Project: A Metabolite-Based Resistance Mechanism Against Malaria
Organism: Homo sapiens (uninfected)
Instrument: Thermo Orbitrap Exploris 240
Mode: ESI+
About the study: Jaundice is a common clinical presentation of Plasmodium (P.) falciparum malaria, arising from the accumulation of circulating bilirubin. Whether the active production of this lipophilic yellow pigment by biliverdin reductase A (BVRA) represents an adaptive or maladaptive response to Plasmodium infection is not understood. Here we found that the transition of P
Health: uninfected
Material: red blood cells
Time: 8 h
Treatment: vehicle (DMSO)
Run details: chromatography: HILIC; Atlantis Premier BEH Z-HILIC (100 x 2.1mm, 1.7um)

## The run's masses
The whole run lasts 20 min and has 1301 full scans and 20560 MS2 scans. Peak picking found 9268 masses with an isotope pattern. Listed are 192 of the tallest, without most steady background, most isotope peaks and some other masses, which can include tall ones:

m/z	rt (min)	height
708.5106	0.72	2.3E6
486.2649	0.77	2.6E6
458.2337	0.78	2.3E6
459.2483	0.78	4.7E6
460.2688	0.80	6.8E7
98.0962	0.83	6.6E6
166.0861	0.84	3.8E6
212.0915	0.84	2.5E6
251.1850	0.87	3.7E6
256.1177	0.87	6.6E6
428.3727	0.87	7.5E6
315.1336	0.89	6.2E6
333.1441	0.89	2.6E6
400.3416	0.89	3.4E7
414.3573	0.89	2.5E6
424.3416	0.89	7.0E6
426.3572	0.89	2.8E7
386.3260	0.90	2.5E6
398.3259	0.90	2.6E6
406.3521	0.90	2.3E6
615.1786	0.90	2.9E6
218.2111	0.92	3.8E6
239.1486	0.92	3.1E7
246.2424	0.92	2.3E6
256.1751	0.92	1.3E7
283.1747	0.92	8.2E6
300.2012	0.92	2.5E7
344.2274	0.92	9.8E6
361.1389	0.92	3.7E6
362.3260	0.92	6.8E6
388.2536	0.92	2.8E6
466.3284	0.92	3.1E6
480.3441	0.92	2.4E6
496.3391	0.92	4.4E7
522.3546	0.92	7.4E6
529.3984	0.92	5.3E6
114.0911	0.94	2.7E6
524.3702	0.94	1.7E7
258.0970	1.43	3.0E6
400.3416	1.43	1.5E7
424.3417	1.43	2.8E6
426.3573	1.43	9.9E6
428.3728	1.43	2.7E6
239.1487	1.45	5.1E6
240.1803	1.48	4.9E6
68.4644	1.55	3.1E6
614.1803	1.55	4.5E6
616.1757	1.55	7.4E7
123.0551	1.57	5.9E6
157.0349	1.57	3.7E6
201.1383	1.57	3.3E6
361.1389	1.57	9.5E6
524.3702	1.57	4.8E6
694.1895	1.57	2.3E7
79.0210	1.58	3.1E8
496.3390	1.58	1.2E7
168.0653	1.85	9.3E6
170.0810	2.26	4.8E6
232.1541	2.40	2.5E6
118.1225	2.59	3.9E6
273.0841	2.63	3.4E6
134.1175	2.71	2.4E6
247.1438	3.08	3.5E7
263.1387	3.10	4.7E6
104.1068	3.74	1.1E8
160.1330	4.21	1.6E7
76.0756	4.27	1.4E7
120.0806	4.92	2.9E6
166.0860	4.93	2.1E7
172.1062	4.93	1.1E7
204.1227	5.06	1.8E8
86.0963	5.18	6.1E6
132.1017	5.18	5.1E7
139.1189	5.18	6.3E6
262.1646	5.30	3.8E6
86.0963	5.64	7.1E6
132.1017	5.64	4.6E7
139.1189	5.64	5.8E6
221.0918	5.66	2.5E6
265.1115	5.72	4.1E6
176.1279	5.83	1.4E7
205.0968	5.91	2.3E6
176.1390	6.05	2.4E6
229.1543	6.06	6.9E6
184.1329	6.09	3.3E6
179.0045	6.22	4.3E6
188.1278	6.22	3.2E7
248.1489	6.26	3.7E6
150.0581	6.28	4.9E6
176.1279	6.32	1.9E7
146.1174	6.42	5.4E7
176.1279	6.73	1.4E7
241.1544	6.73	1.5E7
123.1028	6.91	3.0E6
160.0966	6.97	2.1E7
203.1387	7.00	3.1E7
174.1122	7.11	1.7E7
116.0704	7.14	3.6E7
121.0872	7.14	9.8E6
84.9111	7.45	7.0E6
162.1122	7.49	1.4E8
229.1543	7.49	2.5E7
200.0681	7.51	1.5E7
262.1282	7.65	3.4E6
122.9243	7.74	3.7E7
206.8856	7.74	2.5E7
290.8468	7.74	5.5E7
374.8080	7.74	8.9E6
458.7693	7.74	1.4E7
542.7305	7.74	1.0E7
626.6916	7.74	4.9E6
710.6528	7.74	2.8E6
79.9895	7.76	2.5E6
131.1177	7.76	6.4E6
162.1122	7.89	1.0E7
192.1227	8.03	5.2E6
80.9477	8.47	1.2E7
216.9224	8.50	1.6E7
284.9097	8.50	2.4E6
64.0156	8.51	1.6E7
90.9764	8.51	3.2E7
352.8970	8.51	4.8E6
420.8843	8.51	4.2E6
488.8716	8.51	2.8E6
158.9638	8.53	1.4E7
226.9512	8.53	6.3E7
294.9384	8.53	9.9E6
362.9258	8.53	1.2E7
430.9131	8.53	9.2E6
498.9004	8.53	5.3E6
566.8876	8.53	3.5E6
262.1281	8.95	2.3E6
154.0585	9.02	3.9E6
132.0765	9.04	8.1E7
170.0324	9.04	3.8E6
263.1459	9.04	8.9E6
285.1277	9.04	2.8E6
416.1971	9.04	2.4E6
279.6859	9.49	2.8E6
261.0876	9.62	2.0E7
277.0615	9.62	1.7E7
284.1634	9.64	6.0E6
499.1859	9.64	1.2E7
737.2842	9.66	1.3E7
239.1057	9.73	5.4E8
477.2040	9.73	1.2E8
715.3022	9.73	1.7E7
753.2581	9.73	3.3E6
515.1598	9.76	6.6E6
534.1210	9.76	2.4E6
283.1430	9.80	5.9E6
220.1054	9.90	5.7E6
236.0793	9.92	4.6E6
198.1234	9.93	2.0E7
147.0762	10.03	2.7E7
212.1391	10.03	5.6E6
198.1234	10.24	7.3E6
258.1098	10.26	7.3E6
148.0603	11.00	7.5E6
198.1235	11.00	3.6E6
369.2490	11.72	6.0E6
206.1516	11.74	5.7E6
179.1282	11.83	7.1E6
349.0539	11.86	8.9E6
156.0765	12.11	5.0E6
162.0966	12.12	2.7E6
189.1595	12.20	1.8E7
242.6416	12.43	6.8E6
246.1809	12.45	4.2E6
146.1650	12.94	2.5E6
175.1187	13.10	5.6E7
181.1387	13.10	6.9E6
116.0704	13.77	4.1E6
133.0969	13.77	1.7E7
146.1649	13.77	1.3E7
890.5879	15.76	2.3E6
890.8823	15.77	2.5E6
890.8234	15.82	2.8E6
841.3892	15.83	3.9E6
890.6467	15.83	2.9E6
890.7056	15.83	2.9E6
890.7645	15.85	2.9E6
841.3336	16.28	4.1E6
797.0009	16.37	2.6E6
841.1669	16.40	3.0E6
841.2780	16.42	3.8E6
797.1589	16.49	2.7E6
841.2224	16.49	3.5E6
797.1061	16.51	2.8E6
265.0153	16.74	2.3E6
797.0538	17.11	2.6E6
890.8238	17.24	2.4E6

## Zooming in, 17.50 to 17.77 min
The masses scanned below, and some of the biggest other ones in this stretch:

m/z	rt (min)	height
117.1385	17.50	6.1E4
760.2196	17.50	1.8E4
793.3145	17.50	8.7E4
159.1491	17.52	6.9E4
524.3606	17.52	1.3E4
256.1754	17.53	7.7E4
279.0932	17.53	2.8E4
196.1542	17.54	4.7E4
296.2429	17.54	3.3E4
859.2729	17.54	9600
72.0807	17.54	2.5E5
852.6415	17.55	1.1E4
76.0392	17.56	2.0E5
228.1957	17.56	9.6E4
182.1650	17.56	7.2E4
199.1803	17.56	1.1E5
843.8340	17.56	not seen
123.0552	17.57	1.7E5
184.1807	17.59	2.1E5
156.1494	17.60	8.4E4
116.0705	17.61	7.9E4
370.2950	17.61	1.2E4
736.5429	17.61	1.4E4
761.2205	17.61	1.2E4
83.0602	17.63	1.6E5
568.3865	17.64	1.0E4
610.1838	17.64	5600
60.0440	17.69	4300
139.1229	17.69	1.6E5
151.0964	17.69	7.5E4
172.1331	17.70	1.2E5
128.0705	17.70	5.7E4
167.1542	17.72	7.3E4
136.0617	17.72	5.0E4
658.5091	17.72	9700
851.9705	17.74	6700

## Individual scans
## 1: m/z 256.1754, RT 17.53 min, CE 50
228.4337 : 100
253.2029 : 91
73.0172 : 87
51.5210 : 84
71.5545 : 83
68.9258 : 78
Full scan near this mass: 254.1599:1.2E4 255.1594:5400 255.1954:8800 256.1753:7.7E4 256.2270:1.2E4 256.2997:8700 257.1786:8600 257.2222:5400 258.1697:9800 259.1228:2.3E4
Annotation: Tentative composition C10H26NO6+. This ion alone may not settle the call. Some main peaks are unassigned, so the spectrum may be mixed.

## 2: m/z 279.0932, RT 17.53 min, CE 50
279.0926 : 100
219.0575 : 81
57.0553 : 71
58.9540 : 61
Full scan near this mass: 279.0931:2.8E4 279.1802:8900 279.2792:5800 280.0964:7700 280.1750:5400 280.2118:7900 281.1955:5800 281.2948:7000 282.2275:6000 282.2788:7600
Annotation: Composition C18H16OP+; not identified further. This scan alone may not settle the call. Some main peaks are unassigned, so the spectrum may be mixed.

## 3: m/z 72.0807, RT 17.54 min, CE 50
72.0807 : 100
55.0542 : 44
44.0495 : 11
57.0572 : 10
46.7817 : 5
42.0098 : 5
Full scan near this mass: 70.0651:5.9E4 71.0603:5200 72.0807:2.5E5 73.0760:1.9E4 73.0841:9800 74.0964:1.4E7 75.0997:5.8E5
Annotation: C4H10N+; most likely C4H9N as [M+H]+. No structure assigned. Estimated probability 0.91.
Peak formulas, by exact mass: 72.0807 C4H10N+ precursor; 55.0542 C4H7+ loss of NH3; 44.0495 C2H6N+ loss of C2H4
Possible structures (probability): 0.12 Pyrrolidine, C1CCNC1 as [M+H]+; 0.05 1-amino-2-methylpropan-2-ol, CC(C)(O)CN as [M+H-H2O]+; 0.83 something else

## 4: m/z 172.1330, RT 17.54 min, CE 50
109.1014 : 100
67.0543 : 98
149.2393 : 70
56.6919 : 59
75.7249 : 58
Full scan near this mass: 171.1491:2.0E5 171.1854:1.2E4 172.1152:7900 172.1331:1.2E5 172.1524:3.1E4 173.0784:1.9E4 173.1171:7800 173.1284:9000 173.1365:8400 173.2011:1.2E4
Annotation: Composition C9H18NO2+; not identified further. Estimated probability 1.00.
Peak formulas, by exact mass: 109.1014 C8H13+ loss of CH5NO2; 67.0543 C5H7+ loss of C4H11NO2

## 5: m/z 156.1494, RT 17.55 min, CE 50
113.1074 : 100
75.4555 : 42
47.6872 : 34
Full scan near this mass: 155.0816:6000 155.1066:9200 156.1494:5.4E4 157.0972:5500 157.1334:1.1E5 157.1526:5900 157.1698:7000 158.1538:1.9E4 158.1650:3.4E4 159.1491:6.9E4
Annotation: C8H18N3+; most likely C8H17N3 as [M+H]+. No structure assigned. This scan alone may not settle the call. Estimated probability 0.83.
Peak formulas, by exact mass: 113.1074 C6H13N2+ loss of C2H5N

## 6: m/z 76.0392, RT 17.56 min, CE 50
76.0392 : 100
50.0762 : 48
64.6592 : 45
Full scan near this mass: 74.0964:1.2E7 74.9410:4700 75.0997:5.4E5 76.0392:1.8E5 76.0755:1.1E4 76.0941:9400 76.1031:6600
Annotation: Composition C2H6NO2+; not identified further. This scan alone may not settle the call.

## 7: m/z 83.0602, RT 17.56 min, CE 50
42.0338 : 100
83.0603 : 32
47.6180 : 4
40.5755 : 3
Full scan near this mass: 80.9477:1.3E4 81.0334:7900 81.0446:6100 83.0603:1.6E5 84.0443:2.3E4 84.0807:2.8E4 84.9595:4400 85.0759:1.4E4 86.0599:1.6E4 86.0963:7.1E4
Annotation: Composition C4H7N2+; not identified further. This scan alone may not settle the call. Estimated probability 0.97.
Peak formulas, by exact mass: 83.0603 C4H7N2+ precursor; 42.0338 C2H4N+ loss of C2H3N

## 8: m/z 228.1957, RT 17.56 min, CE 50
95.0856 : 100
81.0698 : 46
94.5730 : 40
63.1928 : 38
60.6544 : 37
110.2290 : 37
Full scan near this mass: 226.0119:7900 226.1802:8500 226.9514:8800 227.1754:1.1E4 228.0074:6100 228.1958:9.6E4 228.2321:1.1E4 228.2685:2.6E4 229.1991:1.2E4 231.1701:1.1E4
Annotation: Composition C13H26NO2+; not identified further.

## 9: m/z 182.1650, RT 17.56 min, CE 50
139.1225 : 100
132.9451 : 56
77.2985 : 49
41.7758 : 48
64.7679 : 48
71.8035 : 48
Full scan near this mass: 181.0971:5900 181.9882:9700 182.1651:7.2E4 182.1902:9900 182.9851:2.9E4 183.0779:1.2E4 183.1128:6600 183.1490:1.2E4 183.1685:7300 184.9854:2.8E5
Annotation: Composition C10H20N3+; not identified further. This scan alone may not settle the call. Some main peaks are unassigned, so the spectrum may be mixed.

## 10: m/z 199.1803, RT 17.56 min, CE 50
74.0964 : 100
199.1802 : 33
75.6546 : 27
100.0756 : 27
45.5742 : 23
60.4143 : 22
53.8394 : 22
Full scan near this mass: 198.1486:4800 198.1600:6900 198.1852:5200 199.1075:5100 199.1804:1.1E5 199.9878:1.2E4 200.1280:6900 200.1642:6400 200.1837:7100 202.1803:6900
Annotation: C11H23N2O+; most likely C11H22N2O as [M+H]+. No structure assigned. Estimated probability 0.89. Likely class: Organic carbonic acids and derivatives.
Peak formulas, by exact mass: 199.1802 C11H23N2O+ precursor; 100.0756 C5H10NO+ loss of C6H13N; 74.0964 C4H12N+ loss of C7H11NO
Possible structures for C11H22N2O [M+H]+ (probability): 0.22 3-cyclohexyl-1,1-diethylurea, CCN(CC)C(=O)NC1CCCCC1; 0.78 something else

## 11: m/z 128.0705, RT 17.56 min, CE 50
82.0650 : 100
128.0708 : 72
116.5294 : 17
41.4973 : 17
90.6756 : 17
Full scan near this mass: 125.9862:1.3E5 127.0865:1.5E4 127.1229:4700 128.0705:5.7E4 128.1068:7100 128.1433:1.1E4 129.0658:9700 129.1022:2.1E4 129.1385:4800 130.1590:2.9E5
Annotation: C6H10NO2+; most likely C6H9NO2 as [M+H]+. No structure assigned. This scan alone may not settle the call. Estimated probability 0.74.
Peak formulas, by exact mass: 128.0708 C6H10NO2+ precursor; 82.0650 C5H8N+ loss of CH2O2
Possible structures for C6H9NO2 [M+H]+ (probability): 0.22 4-Methylene-proline, C=C1CNC(C(=O)O)C1; 0.07 2,3,4,5-tetrahydropyridine-2-carboxylic acid, O=C(O)C1CCCC=N1; 0.04 [(2R)-4-methylidenepyrrolidin-2-yl] formate, C=C1CNC(OC=O)C1; 0.67 something else

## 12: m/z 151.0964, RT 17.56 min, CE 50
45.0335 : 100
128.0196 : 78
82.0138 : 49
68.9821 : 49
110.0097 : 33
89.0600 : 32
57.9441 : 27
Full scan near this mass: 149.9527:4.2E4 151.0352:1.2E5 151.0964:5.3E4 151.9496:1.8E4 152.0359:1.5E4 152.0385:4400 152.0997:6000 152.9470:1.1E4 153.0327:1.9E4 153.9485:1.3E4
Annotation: Likely Triethylene glycol, OCCOCCOCCO (C6H14O4, [M+H]+). Some main peaks are unassigned, so the spectrum may be mixed. The spectrum may be mixed.

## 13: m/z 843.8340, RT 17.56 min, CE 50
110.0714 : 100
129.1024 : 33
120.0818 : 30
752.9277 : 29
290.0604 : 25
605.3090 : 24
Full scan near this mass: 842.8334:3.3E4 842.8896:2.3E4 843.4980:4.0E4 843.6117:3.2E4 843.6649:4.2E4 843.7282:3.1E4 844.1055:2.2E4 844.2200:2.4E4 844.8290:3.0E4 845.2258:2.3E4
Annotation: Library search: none. No formula scored well. Fragments with one fitting formula: 129.1024 C6H13N2O+, 110.0714 C5H8N3+. Often a marker: 110.0714 (histidine immonium); isomers are possible.

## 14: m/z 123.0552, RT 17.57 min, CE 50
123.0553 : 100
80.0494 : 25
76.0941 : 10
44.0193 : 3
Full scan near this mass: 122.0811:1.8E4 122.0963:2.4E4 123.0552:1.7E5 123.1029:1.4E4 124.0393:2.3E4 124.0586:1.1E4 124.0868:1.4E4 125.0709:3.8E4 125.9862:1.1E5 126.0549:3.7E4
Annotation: C6H7N2O+; most likely C6H6N2O as [M+H]+. No structure assigned. Estimated probability 0.83.
Peak formulas, by exact mass: 123.0553 C6H7N2O+ precursor; 80.0494 C5H6N+ loss of HNCO
Possible structures for C6H6N2O [M+H]+ (probability): 0.43 Nicotinamide, NC(=O)c1cccnc1; 0.10 Isonicotinamide, NC(=O)c1ccncc1; 0.05 4H-pyrrolo[1,2-e][1,2,5]oxadiazine, C1=NOc2cccn2C1; 0.42 something else

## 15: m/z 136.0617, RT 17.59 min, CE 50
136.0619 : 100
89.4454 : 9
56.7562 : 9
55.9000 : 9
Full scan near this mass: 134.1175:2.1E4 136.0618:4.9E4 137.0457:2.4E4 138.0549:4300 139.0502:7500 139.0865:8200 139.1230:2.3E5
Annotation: Tentative composition C5H6N5+. May be an in-source fragment.

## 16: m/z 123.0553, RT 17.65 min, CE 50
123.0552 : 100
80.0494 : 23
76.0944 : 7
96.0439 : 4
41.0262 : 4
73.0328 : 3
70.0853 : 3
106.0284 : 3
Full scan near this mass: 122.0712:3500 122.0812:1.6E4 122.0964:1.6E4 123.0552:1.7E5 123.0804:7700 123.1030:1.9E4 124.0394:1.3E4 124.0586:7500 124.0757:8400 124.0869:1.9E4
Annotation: Likely Nicotinamide, NC(=O)c1cccnc1 (C6H6N2O, [M+H]+). Estimated probability 0.87. Likely class: Pyridines and derivatives.
Peak formulas, by exact mass: 123.0552 C6H7N2O+ precursor; 106.0284 C6H4NO+ loss of NH3; 96.0439 C5H6NO+ loss of HCN; 80.0494 C5H6N+ loss of HNCO
Possible structures for C6H6N2O [M+H]+ (probability): 0.87 Nicotinamide, NC(=O)c1cccnc1; 0.13 something else

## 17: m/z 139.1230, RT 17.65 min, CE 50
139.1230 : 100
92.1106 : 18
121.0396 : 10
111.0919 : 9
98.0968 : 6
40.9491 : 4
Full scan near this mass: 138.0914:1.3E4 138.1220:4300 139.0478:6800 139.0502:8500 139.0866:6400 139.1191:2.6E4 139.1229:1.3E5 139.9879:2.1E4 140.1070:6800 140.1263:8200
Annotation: Composition C8H15N2+; not identified further.

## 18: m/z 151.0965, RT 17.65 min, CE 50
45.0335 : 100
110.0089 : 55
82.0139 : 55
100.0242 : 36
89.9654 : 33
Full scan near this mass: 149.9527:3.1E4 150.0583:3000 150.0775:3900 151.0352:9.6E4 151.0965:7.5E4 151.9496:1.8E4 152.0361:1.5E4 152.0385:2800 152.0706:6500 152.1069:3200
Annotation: Composition C6H15O4+; not identified further. This scan alone may not settle the call. Some main peaks are unassigned, so the spectrum may be mixed. The spectrum may be mixed.

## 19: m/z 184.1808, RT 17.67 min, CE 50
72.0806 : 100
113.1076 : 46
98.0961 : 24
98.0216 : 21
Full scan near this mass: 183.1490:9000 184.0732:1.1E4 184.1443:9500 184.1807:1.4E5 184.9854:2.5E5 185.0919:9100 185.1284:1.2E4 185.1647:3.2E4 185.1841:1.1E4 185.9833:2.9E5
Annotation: C10H22N3+; most likely C10H21N3 as [M+H]+. No structure assigned. Estimated probability 0.73.
Peak formulas, by exact mass: 113.1076 C6H13N2+ loss of C4H9N; 98.0961 C6H12N+ loss of C4H10N2; 72.0806 C4H10N+ loss of C6H12N2

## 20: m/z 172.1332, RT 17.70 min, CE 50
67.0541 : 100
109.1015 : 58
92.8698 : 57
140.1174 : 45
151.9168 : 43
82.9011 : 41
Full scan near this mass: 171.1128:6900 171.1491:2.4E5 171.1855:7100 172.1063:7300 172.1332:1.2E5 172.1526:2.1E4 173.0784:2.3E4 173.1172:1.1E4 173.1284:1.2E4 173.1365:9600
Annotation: Tentative composition C9H18NO2+. Some main peaks are unassigned, so the spectrum may be mixed.

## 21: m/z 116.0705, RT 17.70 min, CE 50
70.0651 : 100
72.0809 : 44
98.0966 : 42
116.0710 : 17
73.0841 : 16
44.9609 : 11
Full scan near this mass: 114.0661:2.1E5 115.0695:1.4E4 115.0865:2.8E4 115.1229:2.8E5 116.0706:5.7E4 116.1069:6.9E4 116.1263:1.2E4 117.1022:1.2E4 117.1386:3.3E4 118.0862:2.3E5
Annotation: C5H10NO2+; most likely C5H9NO2 as [M+H]+. No structure assigned. Estimated probability 0.84. Likely class: Carboxylic acids and derivatives. The spectrum may be mixed.
Peak formulas, by exact mass: 116.0710 C5H10NO2+ precursor; 72.0809 C4H10N+ loss of CO2; 70.0651 C4H8N+ loss of CH2O2
Possible structures for C5H9NO2 [M+H]+ (probability): 0.37 Proline, O=C(O)C1CCCN1; 0.03 3-amino-4-methyloxolan-2-one, CC1COC(=O)C1N; 0.03 3-amino-4,4-dimethyloxetan-2-one, CC1(C)OC(=O)C1N; 0.57 something else

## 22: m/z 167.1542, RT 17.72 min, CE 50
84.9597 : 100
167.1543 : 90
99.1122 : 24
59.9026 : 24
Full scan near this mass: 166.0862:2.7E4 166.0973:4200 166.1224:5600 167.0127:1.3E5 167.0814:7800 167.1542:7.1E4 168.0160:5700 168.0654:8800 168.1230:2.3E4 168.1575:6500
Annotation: Tentative composition C10H19N2+. This scan alone may not settle the call. Some main peaks are unassigned, so the spectrum may be mixed. The spectrum may be mixed.

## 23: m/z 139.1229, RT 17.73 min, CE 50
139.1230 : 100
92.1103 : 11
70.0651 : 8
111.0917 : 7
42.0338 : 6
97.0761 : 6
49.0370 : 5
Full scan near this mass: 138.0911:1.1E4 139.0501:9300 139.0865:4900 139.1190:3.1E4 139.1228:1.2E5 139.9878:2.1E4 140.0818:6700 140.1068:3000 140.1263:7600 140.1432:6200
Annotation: Composition C8H15N2+; not identified further. Estimated probability 1.00.
Peak formulas, by exact mass: 139.1230 C8H15N2+ precursor; 111.0917 C6H11N2+ loss of C2H4; 97.0761 C5H9N2+ loss of C3H6; 70.0651 C4H8N+ loss of C4H7N; 42.0338 C2H4N+ loss of C6H11N

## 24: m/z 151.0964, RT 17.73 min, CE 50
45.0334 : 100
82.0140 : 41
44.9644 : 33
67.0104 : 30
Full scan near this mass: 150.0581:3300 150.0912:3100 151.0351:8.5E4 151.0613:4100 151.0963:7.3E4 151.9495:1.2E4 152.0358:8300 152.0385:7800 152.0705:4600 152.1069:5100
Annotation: Composition C6H15O4+; not identified further. Some main peaks are unassigned, so the spectrum may be mixed. The spectrum may be mixed.

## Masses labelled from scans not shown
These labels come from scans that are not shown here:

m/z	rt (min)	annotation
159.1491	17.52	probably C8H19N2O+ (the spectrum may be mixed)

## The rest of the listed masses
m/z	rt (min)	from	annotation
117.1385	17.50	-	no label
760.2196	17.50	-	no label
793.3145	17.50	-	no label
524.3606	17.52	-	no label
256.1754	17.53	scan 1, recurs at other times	tentatively C10H26NO6+ (the spectrum may be mixed) (perhaps background, or a peak's tail)
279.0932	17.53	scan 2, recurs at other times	probably C18H16OP+ (the spectrum may be mixed) (perhaps background, or a peak's tail)
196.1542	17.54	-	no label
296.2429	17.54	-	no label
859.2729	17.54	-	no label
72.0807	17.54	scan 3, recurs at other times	probably C4H9N [M+H]+ (perhaps background, or a peak's tail)
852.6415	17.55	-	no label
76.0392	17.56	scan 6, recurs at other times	probably C2H6NO2+ (perhaps background, or a peak's tail)
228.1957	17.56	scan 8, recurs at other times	probably C13H26NO2+ (perhaps background, or a peak's tail)
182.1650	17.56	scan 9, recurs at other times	probably C10H20N3+ (the spectrum may be mixed) (perhaps background, or a peak's tail)
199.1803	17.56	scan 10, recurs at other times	probably C11H22N2O [M+H]+ (perhaps background, or a peak's tail)
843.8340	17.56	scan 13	no label
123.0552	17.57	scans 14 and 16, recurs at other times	likely Nicotinamide, C6H6N2O [M+H]+ (perhaps background, or a peak's tail)
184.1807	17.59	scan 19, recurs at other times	probably C10H21N3 [M+H]+ (perhaps background, or a peak's tail)
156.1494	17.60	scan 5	probably C8H17N3 [M+H]+
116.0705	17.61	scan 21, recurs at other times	probably C5H9NO2 [M+H]+ (the spectrum may be mixed) (perhaps background, or a peak's tail)
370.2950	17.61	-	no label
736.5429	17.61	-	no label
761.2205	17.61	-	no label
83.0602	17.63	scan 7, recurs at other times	probably C4H7N2+ (perhaps background, or a peak's tail)
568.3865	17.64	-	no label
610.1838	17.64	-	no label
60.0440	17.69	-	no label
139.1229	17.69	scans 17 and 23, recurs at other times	probably C8H15N2+ (perhaps background, or a peak's tail)
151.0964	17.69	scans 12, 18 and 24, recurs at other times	likely Triethylene glycol, C6H14O4 [M+H]+ (the spectrum may be mixed), usually a lab contaminant (perhaps background, or a peak's tail)
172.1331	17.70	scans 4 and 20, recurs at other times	C9H18NO2+ (perhaps background, or a peak's tail)
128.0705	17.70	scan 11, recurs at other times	probably C6H9NO2 [M+H]+ (perhaps background, or a peak's tail)
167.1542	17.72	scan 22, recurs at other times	tentatively C10H19N2+ (the spectrum may be mixed) (perhaps background, or a peak's tail)
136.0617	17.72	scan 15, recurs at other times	tentatively C5H6N5+ (perhaps background, or a peak's tail)
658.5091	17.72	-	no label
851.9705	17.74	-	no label